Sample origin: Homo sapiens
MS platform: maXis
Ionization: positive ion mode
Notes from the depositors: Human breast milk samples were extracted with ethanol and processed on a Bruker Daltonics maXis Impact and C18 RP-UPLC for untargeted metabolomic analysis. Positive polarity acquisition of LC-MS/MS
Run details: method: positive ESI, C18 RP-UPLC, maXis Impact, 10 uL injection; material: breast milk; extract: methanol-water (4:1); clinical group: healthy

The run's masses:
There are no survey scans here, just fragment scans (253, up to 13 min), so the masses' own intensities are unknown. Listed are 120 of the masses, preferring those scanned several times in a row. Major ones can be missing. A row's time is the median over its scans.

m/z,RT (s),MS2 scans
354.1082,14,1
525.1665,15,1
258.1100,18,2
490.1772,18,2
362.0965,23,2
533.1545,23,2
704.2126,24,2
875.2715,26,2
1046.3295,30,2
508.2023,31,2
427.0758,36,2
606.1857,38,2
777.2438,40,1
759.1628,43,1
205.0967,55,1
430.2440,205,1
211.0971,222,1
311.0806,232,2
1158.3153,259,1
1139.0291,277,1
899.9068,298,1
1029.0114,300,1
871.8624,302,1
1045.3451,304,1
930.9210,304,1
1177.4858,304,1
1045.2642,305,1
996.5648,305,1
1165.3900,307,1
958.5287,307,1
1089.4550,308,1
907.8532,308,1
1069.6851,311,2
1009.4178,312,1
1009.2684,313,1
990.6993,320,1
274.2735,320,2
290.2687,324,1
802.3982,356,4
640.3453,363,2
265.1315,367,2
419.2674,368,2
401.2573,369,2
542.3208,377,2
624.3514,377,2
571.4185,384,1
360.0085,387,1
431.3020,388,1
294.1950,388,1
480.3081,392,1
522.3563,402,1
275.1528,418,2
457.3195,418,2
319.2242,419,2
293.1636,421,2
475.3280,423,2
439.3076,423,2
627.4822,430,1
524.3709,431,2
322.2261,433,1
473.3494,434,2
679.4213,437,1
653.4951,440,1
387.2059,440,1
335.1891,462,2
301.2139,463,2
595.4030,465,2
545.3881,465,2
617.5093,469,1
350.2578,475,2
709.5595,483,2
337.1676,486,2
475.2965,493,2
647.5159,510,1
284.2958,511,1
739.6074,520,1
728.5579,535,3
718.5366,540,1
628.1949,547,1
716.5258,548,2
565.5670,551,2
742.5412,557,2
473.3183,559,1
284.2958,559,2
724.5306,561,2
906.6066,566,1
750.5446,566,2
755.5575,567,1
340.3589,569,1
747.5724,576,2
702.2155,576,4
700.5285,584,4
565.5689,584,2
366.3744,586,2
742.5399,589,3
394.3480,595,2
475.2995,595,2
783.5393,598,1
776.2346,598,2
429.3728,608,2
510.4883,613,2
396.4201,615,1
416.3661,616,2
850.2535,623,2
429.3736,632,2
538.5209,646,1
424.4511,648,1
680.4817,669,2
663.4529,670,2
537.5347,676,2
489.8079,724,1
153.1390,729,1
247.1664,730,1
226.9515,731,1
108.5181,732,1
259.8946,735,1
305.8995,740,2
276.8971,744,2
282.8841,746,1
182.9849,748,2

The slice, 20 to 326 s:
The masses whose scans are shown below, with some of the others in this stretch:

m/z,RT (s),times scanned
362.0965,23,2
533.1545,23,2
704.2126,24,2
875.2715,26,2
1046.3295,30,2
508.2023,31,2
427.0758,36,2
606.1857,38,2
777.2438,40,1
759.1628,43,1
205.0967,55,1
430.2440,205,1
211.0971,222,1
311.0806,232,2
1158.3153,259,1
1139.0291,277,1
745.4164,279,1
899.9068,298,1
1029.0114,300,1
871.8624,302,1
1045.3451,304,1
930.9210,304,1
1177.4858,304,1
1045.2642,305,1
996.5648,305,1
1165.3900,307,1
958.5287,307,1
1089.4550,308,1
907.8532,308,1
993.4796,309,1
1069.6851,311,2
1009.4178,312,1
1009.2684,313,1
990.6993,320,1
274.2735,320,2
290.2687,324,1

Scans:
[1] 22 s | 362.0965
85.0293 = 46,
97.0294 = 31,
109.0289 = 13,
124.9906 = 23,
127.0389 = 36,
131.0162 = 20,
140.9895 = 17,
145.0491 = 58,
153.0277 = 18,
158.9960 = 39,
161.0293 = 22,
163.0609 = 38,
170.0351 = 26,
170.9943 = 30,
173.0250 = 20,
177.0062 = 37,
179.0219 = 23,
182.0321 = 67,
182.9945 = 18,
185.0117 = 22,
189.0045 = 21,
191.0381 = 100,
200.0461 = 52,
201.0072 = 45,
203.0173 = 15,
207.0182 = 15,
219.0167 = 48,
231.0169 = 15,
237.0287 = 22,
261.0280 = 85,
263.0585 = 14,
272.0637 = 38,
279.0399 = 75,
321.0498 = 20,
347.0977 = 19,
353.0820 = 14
Low-mass fragments fit 109.0289 C6H5O2+, 97.0294 C5H5O2+, 85.0293 C4H5O2+.

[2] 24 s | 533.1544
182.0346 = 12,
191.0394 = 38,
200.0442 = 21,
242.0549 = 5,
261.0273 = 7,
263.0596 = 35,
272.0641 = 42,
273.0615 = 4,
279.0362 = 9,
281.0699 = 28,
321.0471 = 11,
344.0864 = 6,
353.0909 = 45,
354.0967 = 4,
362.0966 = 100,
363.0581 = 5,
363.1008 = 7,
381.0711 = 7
Neutral losses: C6H12O6 to 353.0909. Formula candidates: C20H29N4O11S+ 0.15.

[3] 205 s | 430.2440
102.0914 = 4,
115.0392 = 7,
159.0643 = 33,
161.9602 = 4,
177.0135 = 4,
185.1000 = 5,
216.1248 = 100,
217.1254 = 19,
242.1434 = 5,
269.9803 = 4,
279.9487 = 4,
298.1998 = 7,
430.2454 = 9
Ion formula probably C21H36NO8+. A better scan would help confirm this.

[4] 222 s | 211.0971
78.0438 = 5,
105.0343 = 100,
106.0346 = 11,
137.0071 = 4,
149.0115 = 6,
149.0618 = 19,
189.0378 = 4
Tentatively 2-(2-Hydroxyethoxy)ethyl benzoate, O=C(OCCOCCO)c1ccccc1 (C11H14O4, [M+H]+). Likely class: Benzene and substituted derivatives. A better scan would help confirm this.
Possible structures for C11H14O4 [M+H]+ (probability):
  2-(2-Hydroxyethoxy)ethyl benzoate, O=C(OCCOCCO)c1ccccc1 (64%)
  not listed (36%)
Peak assignments:
  105.0343: C7H5O+

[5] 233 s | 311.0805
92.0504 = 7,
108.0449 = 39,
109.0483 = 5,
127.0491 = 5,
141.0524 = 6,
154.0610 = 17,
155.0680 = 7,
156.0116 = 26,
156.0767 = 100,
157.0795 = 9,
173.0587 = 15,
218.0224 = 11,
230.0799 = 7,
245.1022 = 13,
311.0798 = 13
Likely Sulfadimethoxine, COc1cc(NS(=O)(=O)c2ccc(N)cc2)nc(OC)n1 (C12H14N4O4S, [M+H]+). Likely class: Benzene and substituted derivatives.
Possible structures for C12H14N4O4S [M+H]+ (probability):
  Sulfadimethoxine, COc1cc(NS(=O)(=O)c2ccc(N)cc2)nc(OC)n1 (78%)
  sulphamoprine, COc1cc(OC)nc(NS(=O)(=O)c2ccc(N)cc2)n1 (9%)
  Sulfadoxine, COc1ncnc(NS(=O)(=O)c2ccc(N)cc2)c1OC (5%)
  not listed (8%)
Peak assignments:
  92.0504: C6H6N+
  108.0449: C6H6NO+
  154.0610: C6H8N3O2+
  156.0116: C6H6NO2S+
  156.0767: C6H10N3O2+
  173.0587: C9H7N3O+•
  311.0798: precursor

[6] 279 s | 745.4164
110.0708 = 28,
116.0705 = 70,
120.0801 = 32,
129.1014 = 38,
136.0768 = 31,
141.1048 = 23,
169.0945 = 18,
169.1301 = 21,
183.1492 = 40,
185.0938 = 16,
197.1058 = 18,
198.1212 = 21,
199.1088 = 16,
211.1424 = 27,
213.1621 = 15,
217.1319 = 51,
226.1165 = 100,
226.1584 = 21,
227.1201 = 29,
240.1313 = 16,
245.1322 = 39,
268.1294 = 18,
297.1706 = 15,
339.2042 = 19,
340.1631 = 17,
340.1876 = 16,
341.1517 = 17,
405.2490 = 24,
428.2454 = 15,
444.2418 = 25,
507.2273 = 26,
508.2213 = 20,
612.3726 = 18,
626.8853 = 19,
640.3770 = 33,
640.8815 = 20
Low-mass fragments fit 136.0768 C8H10NO+, 116.0705 C5H10NO2+, 110.0708 C5H8N3+. Commonly read as 136.0768 (tyrosine immonium), 110.0708 (histidine immonium), though other structures fit.

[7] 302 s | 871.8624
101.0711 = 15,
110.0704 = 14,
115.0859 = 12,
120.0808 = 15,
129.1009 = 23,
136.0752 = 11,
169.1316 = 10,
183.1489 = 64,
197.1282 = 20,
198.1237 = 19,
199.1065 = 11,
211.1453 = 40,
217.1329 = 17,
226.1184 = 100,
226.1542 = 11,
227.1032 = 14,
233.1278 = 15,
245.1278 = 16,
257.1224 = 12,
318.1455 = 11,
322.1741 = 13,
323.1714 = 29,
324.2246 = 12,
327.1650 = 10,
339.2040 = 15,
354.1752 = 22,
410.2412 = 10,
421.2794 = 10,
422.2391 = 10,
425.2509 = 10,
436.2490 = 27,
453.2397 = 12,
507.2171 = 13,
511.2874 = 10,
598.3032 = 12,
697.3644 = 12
Low-mass fragments fit 120.0808 C8H10N+, 101.0711 C4H9N2O+. Commonly read as 120.0808 (phenylalanine immonium), though other structures fit.

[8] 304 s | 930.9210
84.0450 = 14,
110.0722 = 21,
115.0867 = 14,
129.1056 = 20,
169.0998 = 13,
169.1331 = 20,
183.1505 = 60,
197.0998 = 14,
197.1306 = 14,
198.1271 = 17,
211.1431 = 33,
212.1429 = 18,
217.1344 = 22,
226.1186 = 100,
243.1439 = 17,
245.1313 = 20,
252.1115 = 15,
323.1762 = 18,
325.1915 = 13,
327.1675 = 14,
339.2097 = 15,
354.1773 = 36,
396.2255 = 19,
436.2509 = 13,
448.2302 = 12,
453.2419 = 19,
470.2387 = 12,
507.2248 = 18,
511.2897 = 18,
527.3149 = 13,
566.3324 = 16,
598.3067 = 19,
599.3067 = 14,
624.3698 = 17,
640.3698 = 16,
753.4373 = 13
Low-mass fragments fit 115.0867 C5H11N2O+, 84.0450 C4H6NO+.

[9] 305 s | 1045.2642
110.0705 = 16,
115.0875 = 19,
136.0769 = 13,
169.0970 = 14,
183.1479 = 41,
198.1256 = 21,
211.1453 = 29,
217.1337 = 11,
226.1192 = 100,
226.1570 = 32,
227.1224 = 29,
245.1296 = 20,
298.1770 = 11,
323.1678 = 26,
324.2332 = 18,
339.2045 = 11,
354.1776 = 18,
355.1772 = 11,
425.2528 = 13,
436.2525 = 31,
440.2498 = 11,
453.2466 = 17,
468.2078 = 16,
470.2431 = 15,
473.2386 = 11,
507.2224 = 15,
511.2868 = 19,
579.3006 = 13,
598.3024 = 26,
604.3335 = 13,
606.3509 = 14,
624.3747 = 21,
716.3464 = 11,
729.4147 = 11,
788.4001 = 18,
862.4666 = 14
Low-mass fragments fit 136.0769 C8H10NO+, 115.0875 C5H11N2O+.

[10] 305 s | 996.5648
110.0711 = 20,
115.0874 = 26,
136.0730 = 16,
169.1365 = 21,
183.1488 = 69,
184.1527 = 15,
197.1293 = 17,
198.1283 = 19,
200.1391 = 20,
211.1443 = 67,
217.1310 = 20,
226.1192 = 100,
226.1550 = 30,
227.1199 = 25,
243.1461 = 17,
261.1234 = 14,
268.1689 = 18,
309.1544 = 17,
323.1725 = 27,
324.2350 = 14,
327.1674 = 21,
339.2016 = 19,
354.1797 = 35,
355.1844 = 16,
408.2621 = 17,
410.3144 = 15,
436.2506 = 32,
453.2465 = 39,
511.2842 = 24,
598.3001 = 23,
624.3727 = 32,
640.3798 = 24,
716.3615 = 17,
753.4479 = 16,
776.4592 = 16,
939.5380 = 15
Low-mass fragments fit 115.0874 C5H11N2O+, 110.0711 C5H8N3+. Commonly read as 110.0711 (histidine immonium), though other structures fit.

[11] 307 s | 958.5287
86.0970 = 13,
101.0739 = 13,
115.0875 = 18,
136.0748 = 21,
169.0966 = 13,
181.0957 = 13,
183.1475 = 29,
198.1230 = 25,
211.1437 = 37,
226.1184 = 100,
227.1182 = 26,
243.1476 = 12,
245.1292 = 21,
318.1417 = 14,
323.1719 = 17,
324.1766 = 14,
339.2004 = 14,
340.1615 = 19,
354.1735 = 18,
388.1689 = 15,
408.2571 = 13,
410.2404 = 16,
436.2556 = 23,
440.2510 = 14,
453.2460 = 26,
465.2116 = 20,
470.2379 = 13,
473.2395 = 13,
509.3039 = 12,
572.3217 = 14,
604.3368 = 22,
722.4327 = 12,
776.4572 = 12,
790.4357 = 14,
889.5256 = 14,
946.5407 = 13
Low-mass fragments fit 115.0875 C5H11N2O+, 86.0970 C5H12N+.

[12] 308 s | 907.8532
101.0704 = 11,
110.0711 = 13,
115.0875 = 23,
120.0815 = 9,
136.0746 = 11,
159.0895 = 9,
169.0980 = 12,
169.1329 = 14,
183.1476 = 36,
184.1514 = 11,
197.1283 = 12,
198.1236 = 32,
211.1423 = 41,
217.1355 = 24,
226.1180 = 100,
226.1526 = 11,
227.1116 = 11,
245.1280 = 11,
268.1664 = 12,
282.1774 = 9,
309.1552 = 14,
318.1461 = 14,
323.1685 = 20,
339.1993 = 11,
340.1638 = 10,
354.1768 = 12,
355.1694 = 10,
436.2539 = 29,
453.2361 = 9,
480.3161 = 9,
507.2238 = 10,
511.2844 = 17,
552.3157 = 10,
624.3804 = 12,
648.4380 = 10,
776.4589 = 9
Low-mass fragments fit 120.0815 C8H10N+, 115.0875 C5H11N2O+, 110.0711 C5H8N3+, 101.0704 C4H9N2O+.

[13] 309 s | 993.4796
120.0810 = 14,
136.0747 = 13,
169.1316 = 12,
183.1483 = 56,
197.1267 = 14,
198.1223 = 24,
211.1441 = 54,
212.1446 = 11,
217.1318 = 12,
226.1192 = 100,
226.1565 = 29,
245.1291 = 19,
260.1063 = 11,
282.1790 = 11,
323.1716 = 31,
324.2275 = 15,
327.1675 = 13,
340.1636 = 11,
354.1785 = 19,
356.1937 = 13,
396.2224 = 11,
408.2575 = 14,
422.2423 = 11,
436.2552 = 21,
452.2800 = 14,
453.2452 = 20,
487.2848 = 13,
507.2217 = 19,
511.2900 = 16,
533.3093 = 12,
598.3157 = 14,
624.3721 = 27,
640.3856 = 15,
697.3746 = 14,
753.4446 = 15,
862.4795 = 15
Low-mass fragments fit 120.0810 C8H10N+.

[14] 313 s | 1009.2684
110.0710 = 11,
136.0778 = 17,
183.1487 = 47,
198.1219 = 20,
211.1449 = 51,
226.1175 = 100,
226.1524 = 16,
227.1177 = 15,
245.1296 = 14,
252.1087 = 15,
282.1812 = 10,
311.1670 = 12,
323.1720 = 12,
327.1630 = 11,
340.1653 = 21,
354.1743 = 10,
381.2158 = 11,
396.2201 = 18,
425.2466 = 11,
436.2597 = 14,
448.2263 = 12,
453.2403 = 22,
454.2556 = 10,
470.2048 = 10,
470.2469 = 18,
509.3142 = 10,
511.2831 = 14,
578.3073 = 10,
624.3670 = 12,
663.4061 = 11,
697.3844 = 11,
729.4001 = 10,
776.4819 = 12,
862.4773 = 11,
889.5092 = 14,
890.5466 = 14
Low-mass fragments fit 110.0710 C5H8N3+.

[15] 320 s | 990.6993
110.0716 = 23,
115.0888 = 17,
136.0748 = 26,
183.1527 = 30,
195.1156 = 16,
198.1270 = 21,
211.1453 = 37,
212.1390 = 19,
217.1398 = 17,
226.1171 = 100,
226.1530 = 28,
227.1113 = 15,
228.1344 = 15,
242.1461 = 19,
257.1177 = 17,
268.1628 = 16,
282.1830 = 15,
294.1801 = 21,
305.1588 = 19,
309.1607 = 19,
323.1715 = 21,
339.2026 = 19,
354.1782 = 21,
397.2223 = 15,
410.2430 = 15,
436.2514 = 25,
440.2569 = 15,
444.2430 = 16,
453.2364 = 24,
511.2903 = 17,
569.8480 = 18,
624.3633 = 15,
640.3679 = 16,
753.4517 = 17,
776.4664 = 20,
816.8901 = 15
Low-mass fragments fit 110.0716 C5H8N3+. Commonly read as 110.0716 (histidine immonium), though other structures fit.

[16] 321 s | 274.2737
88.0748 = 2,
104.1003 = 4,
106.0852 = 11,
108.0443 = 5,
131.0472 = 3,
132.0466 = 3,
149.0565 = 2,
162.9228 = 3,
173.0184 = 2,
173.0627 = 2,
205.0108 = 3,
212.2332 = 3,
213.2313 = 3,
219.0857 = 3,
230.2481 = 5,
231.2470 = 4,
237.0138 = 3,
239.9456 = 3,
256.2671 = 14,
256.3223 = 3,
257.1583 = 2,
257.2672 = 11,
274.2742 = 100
Ion formula probably C16H36NO2+.

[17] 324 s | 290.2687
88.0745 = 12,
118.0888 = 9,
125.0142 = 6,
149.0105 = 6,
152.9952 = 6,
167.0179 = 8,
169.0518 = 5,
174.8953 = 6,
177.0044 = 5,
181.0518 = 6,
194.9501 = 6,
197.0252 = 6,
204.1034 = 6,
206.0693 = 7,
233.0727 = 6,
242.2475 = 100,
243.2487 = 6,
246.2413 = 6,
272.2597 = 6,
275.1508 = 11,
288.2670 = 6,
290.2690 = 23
Ion formula probably C16H36NO3+. A better scan would help confirm this.
Peak assignments:
  242.2475: C15H32NO+
  272.2597: C16H34NO2+

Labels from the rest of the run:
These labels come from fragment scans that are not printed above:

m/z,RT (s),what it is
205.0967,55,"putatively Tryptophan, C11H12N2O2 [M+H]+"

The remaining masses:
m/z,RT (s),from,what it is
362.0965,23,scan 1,unknown
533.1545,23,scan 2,unknown
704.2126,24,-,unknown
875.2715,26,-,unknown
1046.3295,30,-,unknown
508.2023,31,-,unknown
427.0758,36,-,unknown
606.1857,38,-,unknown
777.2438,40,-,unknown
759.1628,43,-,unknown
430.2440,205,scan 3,tentatively C21H36NO8+
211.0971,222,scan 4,"tentatively 2-(2-Hydroxyethoxy)ethyl benzoate, C11H14O4 [M+H]+, usually a lab contaminant"
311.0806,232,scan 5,"likely Sulfadimethoxine, C12H14N4O4S [M+H]+, often an added standard"
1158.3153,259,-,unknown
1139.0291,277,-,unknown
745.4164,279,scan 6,unknown
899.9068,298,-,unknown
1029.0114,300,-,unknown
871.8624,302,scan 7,unknown
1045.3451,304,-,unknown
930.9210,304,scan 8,unknown
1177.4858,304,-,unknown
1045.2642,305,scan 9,unknown
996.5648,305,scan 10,unknown
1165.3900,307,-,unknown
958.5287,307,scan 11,unknown
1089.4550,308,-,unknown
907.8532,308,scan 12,unknown
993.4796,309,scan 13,unknown
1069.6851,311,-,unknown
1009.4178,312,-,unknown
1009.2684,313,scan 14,unknown
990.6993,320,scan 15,unknown
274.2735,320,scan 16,tentatively C16H36NO2+
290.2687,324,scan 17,tentatively C16H36NO3+